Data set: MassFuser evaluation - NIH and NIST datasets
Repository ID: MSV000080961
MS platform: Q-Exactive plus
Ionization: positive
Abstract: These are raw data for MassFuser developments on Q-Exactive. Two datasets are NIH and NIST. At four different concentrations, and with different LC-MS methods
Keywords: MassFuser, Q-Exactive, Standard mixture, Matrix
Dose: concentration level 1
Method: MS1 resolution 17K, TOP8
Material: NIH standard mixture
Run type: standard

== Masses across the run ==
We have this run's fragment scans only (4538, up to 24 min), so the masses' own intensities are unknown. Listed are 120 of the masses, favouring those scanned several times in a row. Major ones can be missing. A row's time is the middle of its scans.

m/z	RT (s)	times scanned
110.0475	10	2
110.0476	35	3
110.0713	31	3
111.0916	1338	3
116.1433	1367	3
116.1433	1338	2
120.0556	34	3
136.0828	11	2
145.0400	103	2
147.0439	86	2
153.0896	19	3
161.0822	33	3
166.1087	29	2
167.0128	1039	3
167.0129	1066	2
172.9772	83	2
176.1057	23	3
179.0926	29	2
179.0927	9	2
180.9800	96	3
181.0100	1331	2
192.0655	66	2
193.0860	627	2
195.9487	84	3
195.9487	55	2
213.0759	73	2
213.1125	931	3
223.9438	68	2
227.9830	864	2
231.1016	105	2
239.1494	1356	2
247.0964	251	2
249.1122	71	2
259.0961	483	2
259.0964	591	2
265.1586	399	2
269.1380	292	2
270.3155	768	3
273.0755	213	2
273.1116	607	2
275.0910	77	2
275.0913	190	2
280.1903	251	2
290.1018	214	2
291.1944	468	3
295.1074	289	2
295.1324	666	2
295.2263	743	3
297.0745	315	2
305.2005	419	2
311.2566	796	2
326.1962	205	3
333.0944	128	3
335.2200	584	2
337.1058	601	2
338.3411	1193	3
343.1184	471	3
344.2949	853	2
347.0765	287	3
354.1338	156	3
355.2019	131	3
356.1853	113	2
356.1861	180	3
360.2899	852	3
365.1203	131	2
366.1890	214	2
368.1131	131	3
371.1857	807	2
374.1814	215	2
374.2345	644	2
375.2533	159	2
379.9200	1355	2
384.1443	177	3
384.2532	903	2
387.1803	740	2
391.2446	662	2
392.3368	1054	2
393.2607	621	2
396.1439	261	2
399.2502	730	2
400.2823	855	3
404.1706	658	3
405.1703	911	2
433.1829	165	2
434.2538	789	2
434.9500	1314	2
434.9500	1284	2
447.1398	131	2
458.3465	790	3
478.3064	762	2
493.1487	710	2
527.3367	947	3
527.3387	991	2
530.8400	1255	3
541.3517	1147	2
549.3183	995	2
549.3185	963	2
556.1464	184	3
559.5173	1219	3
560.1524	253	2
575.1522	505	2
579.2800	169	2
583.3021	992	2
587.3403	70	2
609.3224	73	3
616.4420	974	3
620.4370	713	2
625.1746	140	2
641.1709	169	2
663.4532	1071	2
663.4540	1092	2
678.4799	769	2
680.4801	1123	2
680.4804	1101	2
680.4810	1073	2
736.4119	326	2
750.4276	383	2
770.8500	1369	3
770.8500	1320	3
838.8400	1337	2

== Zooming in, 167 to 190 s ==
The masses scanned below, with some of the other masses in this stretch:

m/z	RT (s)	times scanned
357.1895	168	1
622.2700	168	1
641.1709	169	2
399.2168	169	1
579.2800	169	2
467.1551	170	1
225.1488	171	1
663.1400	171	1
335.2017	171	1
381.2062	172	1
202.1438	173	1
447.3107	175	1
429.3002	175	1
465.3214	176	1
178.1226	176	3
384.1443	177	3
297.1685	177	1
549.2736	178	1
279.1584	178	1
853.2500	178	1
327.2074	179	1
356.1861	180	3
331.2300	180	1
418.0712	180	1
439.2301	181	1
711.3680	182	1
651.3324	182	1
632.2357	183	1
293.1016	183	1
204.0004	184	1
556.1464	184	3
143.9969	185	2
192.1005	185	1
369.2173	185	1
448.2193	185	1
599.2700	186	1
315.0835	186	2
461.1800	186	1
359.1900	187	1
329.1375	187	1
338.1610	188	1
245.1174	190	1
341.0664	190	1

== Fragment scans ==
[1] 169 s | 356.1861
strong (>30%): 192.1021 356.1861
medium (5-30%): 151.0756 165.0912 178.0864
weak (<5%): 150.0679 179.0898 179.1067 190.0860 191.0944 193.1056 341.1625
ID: Tentative composition C21H26NO4+. This scan alone may not settle the call.
Fragment ions:
  151.0756: C9H11O2+
  165.0912: C10H13O2+
  178.0864: C10H12NO2+
  179.1067: C11H15O2+
  190.0860: C11H12NO2+
  192.1021: C11H14NO2+
  356.1861: precursor

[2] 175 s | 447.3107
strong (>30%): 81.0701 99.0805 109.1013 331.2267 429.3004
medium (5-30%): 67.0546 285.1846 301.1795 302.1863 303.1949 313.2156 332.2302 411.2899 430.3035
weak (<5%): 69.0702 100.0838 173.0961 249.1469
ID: [M+H-H2O]+, C27H44O6, CC(C(O)CCC(C)(C)O)C1CCC2(O)C3=CC(=O)C4CC(O)C(O)CC4(C)C3CCC12C, Ecdysone [level 2]. (Steroids and steroid derivatives).
Fragment ions:
  67.0546: C5H7+
  69.0702: C5H9+
  81.0701: C6H9+
  99.0805: C6H11O+
  109.1013: C8H13+
  173.0961: C12H13O+
  285.1846: C19H25O2+
  301.1795: C19H25O3+
  303.1949: C19H27O3+
  313.2156: C21H29O2+
  331.2267: C21H31O3+
  411.2899: C27H39O3+ (loss of 2 H2O)
  429.3004: C27H41O4+ (loss of H2O)

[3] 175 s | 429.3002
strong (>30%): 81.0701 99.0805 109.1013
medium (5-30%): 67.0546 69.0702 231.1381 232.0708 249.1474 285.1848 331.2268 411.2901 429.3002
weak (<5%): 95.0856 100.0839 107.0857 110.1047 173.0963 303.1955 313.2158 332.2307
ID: Elutes with scan 2, and together they fit one molecule, C27H44O6, as [M+H-H2O]+ there and [M+H-2H2O]+ here. The ion is then C27H41O4+.
Fragment ions:
  67.0546: C5H7+
  69.0702: C5H9+
  81.0701: C6H9+
  99.0805: C6H11O+
  109.1013: C8H13+
  231.1381: C15H19O2+
  249.1474: C15H21O3+
  285.1848: C19H25O2+
  303.1955: C19H27O3+
  313.2158: C21H29O2+
  331.2268: C21H31O3+ (loss of C6H10O)
  411.2901: C27H39O3+ (loss of H2O)
  429.3002: precursor

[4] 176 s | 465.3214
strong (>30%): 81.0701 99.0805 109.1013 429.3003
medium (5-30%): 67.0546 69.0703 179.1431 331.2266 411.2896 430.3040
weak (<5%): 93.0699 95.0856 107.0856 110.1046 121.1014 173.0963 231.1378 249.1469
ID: Elutes with scan 2, and together they fit one molecule, C27H44O6, as [M+H-H2O]+ there and [M+H]+ here. [M+H]+ of C27H44O6; a weak lead is Ecdysone, CC(C(O)CCC(C)(C)O)C1CCC2(O)C3=CC(=O)C4CC(O)C(O)CC4(C)C3CCC12C or something close to it. Class: Steroids and steroid derivatives.
Ranked candidates for C27H44O6 [M+H]+:
  Ecdysone, CC(C(O)CCC(C)(C)O)C1CCC2(O)C3=CC(=O)C4CC(O)C(O)CC4(C)C3CCC12C: 30%
  CC(C)(O)CCC(O)C(C)(O)C1CCC2C3=CC(=O)C4CC(O)C(O)CC4(C)C3CCC21C: 19%
  2-Deoxy-20-hydroxyecdysone, CC(C)(O)CCC(O)C(C)(O)C1CCC2(O)C3=CC(=O)C4CC(O)CCC4(C)C3CCC12C: 5%
  Ponasterone A, CC(C)CCC(O)C(C)(O)C1CCC2(O)C3=CC(=O)C4CC(O)C(O)CC4(C)C3CCC12C: 4%
  something else: 42%
Fragment ions:
  67.0546: C5H7+
  69.0703: C5H9+
  81.0701: C6H9+
  95.0856: C7H11+
  99.0805: C6H11O+
  107.0856: C8H11+
  109.1013: C8H13+
  121.1014: C9H13+
  179.1431: C12H19O+
  331.2266: C21H31O3+
  411.2896: C27H39O3+ (loss of 3 H2O)
  429.3003: C27H41O4+ (loss of 2 H2O)

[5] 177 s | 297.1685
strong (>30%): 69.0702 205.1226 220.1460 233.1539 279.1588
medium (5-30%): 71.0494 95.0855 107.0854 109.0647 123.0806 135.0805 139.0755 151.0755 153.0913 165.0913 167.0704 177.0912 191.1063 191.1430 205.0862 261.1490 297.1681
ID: Candidate ion formulas, none certain: C16H25O5+, score 0.89. If C16H25O5+: assigned product ions: 279.1588 C16H23O4+, 261.1490 C16H21O3+, 233.1539 C15H21O2+, 205.1226 C13H17O2+, 191.1430 C13H19O+, 191.1063 C12H15O2+, 177.0912 C11H13O2+, 167.0704 C9H11O3+, 165.0913 C10H13O2+, 153.0913 C9H13O2+, 151.0755 C9H11O2+, 139.0755 C8H11O2+, 135.0805 C9H11O+, 123.0806 C8H11O+, 109.0647 C7H9O+, 107.0854 C8H11+, 95.0855 C7H11+, 71.0494 C4H7O+, 69.0702 C5H9+. Losses from the precursor: H2O to 279.1588.

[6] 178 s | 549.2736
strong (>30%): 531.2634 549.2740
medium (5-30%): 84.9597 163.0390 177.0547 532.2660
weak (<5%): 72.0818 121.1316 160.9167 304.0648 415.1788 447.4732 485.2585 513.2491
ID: Candidate ion formulas, none certain: C33H38N2NaO4+, score 0.73. If right, neutral C33H38N2O4, [M+Na]+. If C33H38N2NaO4+: peaks explained: 531.2634 C33H36N2NaO3+, 485.2585 C32H34N2NaO+, 415.1788 C27H24N2NaO+, 177.0547 C10H9O3+, 163.0390 C9H7O3+. Losses from the precursor: H2O to 531.2634.

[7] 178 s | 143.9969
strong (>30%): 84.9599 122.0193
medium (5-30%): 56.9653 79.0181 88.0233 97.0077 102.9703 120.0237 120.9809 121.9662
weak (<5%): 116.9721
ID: Likely inorganic or metal-containing ion. This scan alone may not settle the call.

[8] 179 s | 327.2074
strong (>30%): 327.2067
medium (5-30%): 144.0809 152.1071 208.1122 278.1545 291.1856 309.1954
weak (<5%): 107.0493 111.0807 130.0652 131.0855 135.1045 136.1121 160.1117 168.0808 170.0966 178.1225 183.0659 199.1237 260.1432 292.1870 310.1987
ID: Ion C20H27N2O2+, likely [M+H]+ of C20H26N2O2; structure open.
Ranked candidates for C20H26N2O2 [M+H]+:
  CC=C1CN(C)C2Cc3c([nH]c4ccccc34)C(O)CC1C2CO (in silico): 13%
  CC=C(CO)C1CC2c3[nH]c4ccccc4c3CC(C1CO)N2C (in silico): 4%
  something else: 83%
Fragment ions:
  107.0493: C7H7O+
  111.0807: C7H11O+
  130.0652: C9H8N+
  131.0855: C10H11+
  135.1045: C9H13N+•
  136.1121: C9H14N+
  144.0809: C10H10N+
  152.1071: C9H14NO+
  160.1117: C11H14N+
  168.0808: C12H10N+
  170.0966: C12H12N+
  178.1225: C11H16NO+
  199.1237: C13H15N2+
  208.1122: C15H14N+
  260.1432: C19H18N+
  278.1545: C19H20NO+
  291.1856: C20H23N2+ (loss of 2 H2O)
  309.1954: C20H25N2O+ (loss of H2O)
  327.2067: precursor

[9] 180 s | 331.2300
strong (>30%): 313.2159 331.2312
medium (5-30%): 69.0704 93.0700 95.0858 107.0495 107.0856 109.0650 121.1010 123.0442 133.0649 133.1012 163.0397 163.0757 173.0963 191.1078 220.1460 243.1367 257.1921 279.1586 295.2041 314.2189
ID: By mass alone: 123.0442 C7H7O2+, 121.1010 C9H13+, 109.0650 C7H9O+, 107.0856 C8H11+, 107.0495 C7H7O+, 95.0858 C7H11+, 93.0700 C7H9+, 69.0704 C5H9+.

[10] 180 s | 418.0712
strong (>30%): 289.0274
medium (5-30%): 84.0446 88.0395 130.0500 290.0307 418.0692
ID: [M+H]+ of C18H15N3O7S; best candidate, uncertain: Grixazone b, CC(=O)NC(CSc1c2nc3cc(C(=O)O)ccc3oc-2cc(=O)c1N)C(=O)O.
Ranked candidates for C18H15N3O7S [M+H]+:
  Grixazone b, CC(=O)NC(CSc1c2nc3cc(C(=O)O)ccc3oc-2cc(=O)c1N)C(=O)O: 57%
  something else: 43%
Fragment ions:
  84.0446: C4H6NO+
  88.0395: C3H6NO2+
  130.0500: C5H8NO3+
  289.0274: C13H9N2O4S+
  418.0692: precursor

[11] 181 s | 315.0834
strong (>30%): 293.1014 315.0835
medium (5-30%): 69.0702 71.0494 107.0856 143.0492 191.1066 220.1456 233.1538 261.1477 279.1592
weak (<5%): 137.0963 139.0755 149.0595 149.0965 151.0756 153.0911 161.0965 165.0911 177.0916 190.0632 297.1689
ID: The ion is C15H16NaO6+. Another ion of the same compound would help confirm this.

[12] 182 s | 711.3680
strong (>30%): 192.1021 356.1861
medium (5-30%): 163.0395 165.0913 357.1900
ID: The ion is C42H51N2O8+. Class: Protoberberine alkaloids and derivatives.
Fragment ions:
  163.0395: C9H7O3+
  165.0913: C10H13O2+
  192.1021: C11H14NO2+
  356.1861: C21H26NO4+

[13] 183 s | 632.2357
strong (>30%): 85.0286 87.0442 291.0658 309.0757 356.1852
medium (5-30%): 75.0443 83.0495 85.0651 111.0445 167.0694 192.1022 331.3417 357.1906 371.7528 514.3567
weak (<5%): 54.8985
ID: Candidate ion formulas, none certain: C31H38NO13+, score 0.21; C35H35N3NaO7+, score 0.08. By mass alone: 111.0445 C6H7O2+, 87.0442 C4H7O2+, 85.0651 C5H9O+, 85.0286 C4H5O2+, 83.0495 C5H7O+, 75.0443 C3H7O2+.

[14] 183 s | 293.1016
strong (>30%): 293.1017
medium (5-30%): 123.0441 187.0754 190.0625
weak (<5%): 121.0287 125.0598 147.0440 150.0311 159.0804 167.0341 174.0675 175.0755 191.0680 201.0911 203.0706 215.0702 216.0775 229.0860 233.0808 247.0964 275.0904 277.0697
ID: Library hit: 5-hydroxy-7-(hydroxymethyl)-2-methyl-2-(5-oxooxolan-2-yl)-3H-chromen-4-one; C15H16O6; [M+H]+; CC1(C2CCC(=O)O2)CC(=O)c2c(O)cc(CO)cc2O1. Compound class: Benzopyrans.
Fragment ions:
  121.0287: C7H5O2+
  123.0441: C7H7O2+
  125.0598: C7H9O2+
  147.0440: C9H7O2+
  150.0311: C8H6O3+•
  159.0804: C11H11O+
  167.0341: C8H7O4+
  175.0755: C11H11O2+
  187.0754: C12H11O2+
  190.0625: C11H10O3+•
  201.0911: C13H13O2+ (loss of C2H4O4)
  203.0706: C12H11O3+ (loss of C3H6O3)
  215.0702: C13H11O3+ (loss of C2H6O3)
  229.0860: C14H13O3+ (loss of CH2O2 + H2O)
  233.0808: C13H13O4+ (loss of C2H4O2)
  247.0964: C14H15O4+ (loss of CH2O2)
  275.0904: C15H15O5+ (loss of H2O)
  293.1017: precursor

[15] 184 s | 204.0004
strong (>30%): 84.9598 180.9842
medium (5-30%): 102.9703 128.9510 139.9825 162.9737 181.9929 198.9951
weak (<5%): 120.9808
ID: Likely inorganic or metal-containing ion.

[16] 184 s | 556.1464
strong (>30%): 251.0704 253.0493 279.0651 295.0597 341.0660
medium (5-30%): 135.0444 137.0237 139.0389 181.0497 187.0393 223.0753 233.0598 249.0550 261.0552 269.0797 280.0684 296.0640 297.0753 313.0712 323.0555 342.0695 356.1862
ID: [M+NH4]+ of Lithospermic acid (C27H22O12); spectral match. O=C(C=Cc1ccc(O)c2c1C(C(=O)O)C(c1ccc(O)c(O)c1)O2)OC(Cc1ccc(O)c(O)c1)C(=O)O Alternative with the same formula: O=C(O)C=Cc1ccc(O)c2c1C(C(=O)OC(Cc1ccc(O)c(O)c1)C(=O)O)C(c1ccc(O)c(O)c1)O2. Class: Phenylpropanoids and polyketides > 2-arylbenzofuran flavonoids.
Fragment ions:
  135.0444: C8H7O2+
  137.0237: C7H5O3+
  139.0389: C7H7O3+
  181.0497: C9H9O4+
  187.0393: C11H7O3+
  223.0753: C15H11O2+
  233.0598: C16H9O2+
  249.0550: C16H9O3+
  251.0704: C16H11O3+
  253.0493: C15H9O4+
  261.0552: C17H9O3+
  269.0797: C16H13O4+
  279.0651: C17H11O4+
  295.0597: C17H11O5+
  297.0753: C17H13O5+
  313.0712: C17H13O6+
  323.0555: C18H11O6+
  341.0660: C18H13O7+

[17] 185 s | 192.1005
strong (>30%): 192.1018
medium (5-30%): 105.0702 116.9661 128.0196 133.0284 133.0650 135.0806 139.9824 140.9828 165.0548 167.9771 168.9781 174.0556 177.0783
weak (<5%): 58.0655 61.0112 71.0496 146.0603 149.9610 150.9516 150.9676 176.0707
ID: Tentative composition C11H14NO2+.

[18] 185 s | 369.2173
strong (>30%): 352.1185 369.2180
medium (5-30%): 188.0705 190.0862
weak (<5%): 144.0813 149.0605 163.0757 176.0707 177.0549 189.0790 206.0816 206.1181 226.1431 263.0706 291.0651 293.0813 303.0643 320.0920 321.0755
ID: Ion C22H29N2O3+, likely [M+H]+ of C22H28N2O3; structure open.

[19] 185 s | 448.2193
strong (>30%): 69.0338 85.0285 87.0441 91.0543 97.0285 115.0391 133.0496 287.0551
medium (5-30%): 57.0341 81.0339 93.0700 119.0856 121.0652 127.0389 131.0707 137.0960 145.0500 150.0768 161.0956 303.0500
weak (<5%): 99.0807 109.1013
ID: Ion C20H34NO10+, likely [M+NH4]+ of C20H30O10; structure open.
Ranked candidates for C20H30O10 [M+NH4]+:
  CCCC#CC#CCCOC1OC(COC2OCC(O)(CO)C2O)C(O)C(O)C1O (in silico): 9%
  OCC1(O)COC(OCC2OC(OCCCc3ccccc3)C(O)C(O)C2O)C1O (in silico): 3%
  something else: 88%
Fragment ions:
  57.0341: C3H5O+
  69.0338: C4H5O+
  81.0339: C5H5O+
  85.0285: C4H5O2+
  87.0441: C4H7O2+
  91.0543: C7H7+
  93.0700: C7H9+
  97.0285: C5H5O2+
  99.0807: C6H11O+
  109.1013: C8H13+
  115.0391: C5H7O3+
  119.0856: C9H11+
  121.0652: C8H9O+
  127.0389: C6H7O3+
  131.0707: C6H11O3+
  133.0496: C5H9O4+
  137.0960: C9H13O+
  145.0500: C6H9O4+
  150.0768: C5H12NO4+
  161.0956: C11H13O+

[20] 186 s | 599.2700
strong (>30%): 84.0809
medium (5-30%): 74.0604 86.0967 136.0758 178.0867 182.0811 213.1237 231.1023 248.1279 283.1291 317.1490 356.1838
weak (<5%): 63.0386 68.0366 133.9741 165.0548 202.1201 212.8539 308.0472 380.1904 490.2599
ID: By mass alone: 136.0758 C8H10NO+, 86.0967 C5H12N+, 84.0809 C5H10N+, 74.0604 C3H8NO+.

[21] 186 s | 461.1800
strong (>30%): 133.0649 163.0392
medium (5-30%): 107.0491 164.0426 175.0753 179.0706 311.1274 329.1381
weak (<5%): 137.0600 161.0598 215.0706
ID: Ion C24H29O9+, likely [M+H]+ of C24H28O9; structure open. Class: Diarylheptanoids.
Ranked candidates for C24H28O9 [M+H]+:
  O=C(C=Cc1ccc(O)c(O)c1)CC(CCc1ccc(O)cc1)OC1OCC(O)C(O)C1O (in silico): 15%
  something else: 85%
Fragment ions:
  107.0491: C7H7O+
  133.0649: C9H9O+
  137.0600: C8H9O2+
  161.0598: C10H9O2+
  163.0392: C9H7O3+
  175.0753: C11H11O2+
  179.0706: C10H11O3+
  311.1274: C19H19O4+
  329.1381: C19H21O5+

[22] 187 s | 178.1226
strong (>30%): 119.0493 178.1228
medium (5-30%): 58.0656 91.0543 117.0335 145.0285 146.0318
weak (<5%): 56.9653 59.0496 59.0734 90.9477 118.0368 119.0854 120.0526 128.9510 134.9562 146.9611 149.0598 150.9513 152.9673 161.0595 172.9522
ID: The ion is C11H16NO+. This scan alone may not settle the call.
Ranked candidates for C11H16NO [M]+:
  (3-formylphenyl)methyl-trimethylazanium, C[N+](C)(C)Cc1cccc(C=O)c1: 31%
  (2-formylphenyl)methyl-trimethylazanium, C[N+](C)(C)Cc1ccccc1C=O: 25%
  trimethyl(phenacyl)azanium, C[N+](C)(C)CC(=O)c1ccccc1: 14%
  (4-formylphenyl)methyl-trimethylazanium, C[N+](C)(C)Cc1ccc(C=O)cc1: 3%
  something else: 27%
Fragment ions:
  58.0656: C3H8N+
  59.0496: C3H7O+
  91.0543: C7H7+ (loss of C4H9NO)
  119.0493: C8H7O+ (loss of C3H9N)
  119.0854: C9H11+ (loss of C2H5NO)
  178.1228: precursor

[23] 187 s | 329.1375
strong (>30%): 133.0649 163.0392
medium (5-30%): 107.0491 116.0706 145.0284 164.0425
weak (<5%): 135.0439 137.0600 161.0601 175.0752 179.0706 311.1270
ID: Ion C19H21O5+, likely [M+H]+ of C19H20O5; structure open. Class: Diarylheptanoids.
Ranked candidates for C19H20O5 [M+H]+:
  O=C(C=Cc1ccc(O)c(O)c1)CC(O)CCc1ccc(O)cc1: 49%
  something else: 51%
Fragment ions:
  107.0491: C7H7O+
  133.0649: C9H9O+
  135.0439: C8H7O2+
  145.0284: C9H5O2+
  163.0392: C9H7O3+
  179.0706: C10H11O3+

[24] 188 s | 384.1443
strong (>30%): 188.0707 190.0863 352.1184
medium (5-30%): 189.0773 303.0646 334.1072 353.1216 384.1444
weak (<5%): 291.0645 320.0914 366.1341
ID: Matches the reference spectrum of Rhoeadine. Formula C21H21NO6, ion [M+H]+, structure COC1OC2c3cc4c(cc3CCN(C)C2c2ccc3c(c21)OCO3)OCO4. Stereochemistry is not determined. Belongs to Alkaloids and derivatives / Rhoeadine alkaloids.
Fragment ions:
  188.0707: C11H10NO2+
  190.0863: C11H12NO2+
  291.0645: C18H11O4+
  303.0646: C19H11O4+
  320.0914: C19H14NO4+
  334.1072: C20H16NO4+
  352.1184: C20H18NO5+ (loss of CH4O)
  366.1341: C21H20NO5+ (loss of H2O)
  384.1444: precursor

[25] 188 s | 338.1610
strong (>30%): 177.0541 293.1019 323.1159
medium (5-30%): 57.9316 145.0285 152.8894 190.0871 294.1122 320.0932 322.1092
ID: Tentative composition C17H24NO6+. This scan alone may not settle the call.
Fragment ions:
  145.0285: C9H5O2+
  177.0541: C10H9O3+
  190.0871: C11H12NO2+
  293.1019: C15H17O6+ (loss of C2H7N)

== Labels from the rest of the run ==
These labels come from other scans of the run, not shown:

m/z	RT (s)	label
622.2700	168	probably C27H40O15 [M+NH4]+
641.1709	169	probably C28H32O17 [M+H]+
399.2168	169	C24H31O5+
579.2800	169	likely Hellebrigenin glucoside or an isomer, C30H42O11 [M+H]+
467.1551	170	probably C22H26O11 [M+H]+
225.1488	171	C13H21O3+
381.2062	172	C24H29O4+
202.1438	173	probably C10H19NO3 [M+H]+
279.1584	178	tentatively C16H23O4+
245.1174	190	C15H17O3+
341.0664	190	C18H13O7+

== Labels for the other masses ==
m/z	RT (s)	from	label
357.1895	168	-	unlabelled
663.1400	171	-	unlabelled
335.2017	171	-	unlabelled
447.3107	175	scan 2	putatively Ecdysone, C27H44O6 [M+H-H2O]+
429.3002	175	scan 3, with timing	probably [M+H-2H2O]+ of the molecule that gives 447.3107 (putatively Ecdysone)
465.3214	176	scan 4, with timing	probably [M+H]+ of the molecule that gives 447.3107 (putatively Ecdysone)
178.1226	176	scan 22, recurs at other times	probably C11H16NO+ (perhaps background, or a peak's tail)
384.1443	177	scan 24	putatively Rhoeadine, C21H21NO6 [M+H]+
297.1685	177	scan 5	unlabelled
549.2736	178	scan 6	unlabelled
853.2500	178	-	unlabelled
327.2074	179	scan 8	probably C20H26N2O2 [M+H]+
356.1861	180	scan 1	tentatively C21H26NO4+
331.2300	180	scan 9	unlabelled
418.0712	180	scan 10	tentatively Grixazone b, C18H15N3O7S [M+H]+
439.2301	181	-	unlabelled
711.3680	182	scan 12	C42H51N2O8+
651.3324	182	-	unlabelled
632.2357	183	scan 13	unlabelled
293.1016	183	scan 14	putatively 5-hydroxy-7-(hydroxymethyl)-2-methyl-2-(5-oxooxolan-2-yl)-3H-chromen-4-one, C15H16O6 [M+H]+
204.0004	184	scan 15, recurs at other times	probably an inorganic or metal-containing ion (perhaps background, or a peak's tail)
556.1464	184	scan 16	putatively Lithospermic acid or an isomer, C27H22O12 [M+NH4]+
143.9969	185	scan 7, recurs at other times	probably an inorganic or metal-containing ion (perhaps background, or a peak's tail)
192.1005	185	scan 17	tentatively C11H14NO2+
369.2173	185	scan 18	probably C22H28N2O3 [M+H]+
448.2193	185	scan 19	probably C20H30O10 [M+NH4]+
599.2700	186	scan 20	unlabelled
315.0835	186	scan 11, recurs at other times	probably C15H16NaO6+ (perhaps background, or a peak's tail)
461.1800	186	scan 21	probably C24H28O9 [M+H]+
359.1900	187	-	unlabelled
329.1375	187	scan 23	probably C19H20O5 [M+H]+
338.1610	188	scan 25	tentatively C17H24NO6+

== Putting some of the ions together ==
- At 175 s, 3 masses probably come from one molecule, putatively Ecdysone (C27H44O6): 447.3107 [M+H-H2O]+, 465.3214 [M+H]+ and 429.3002 [M+H-2H2O]+.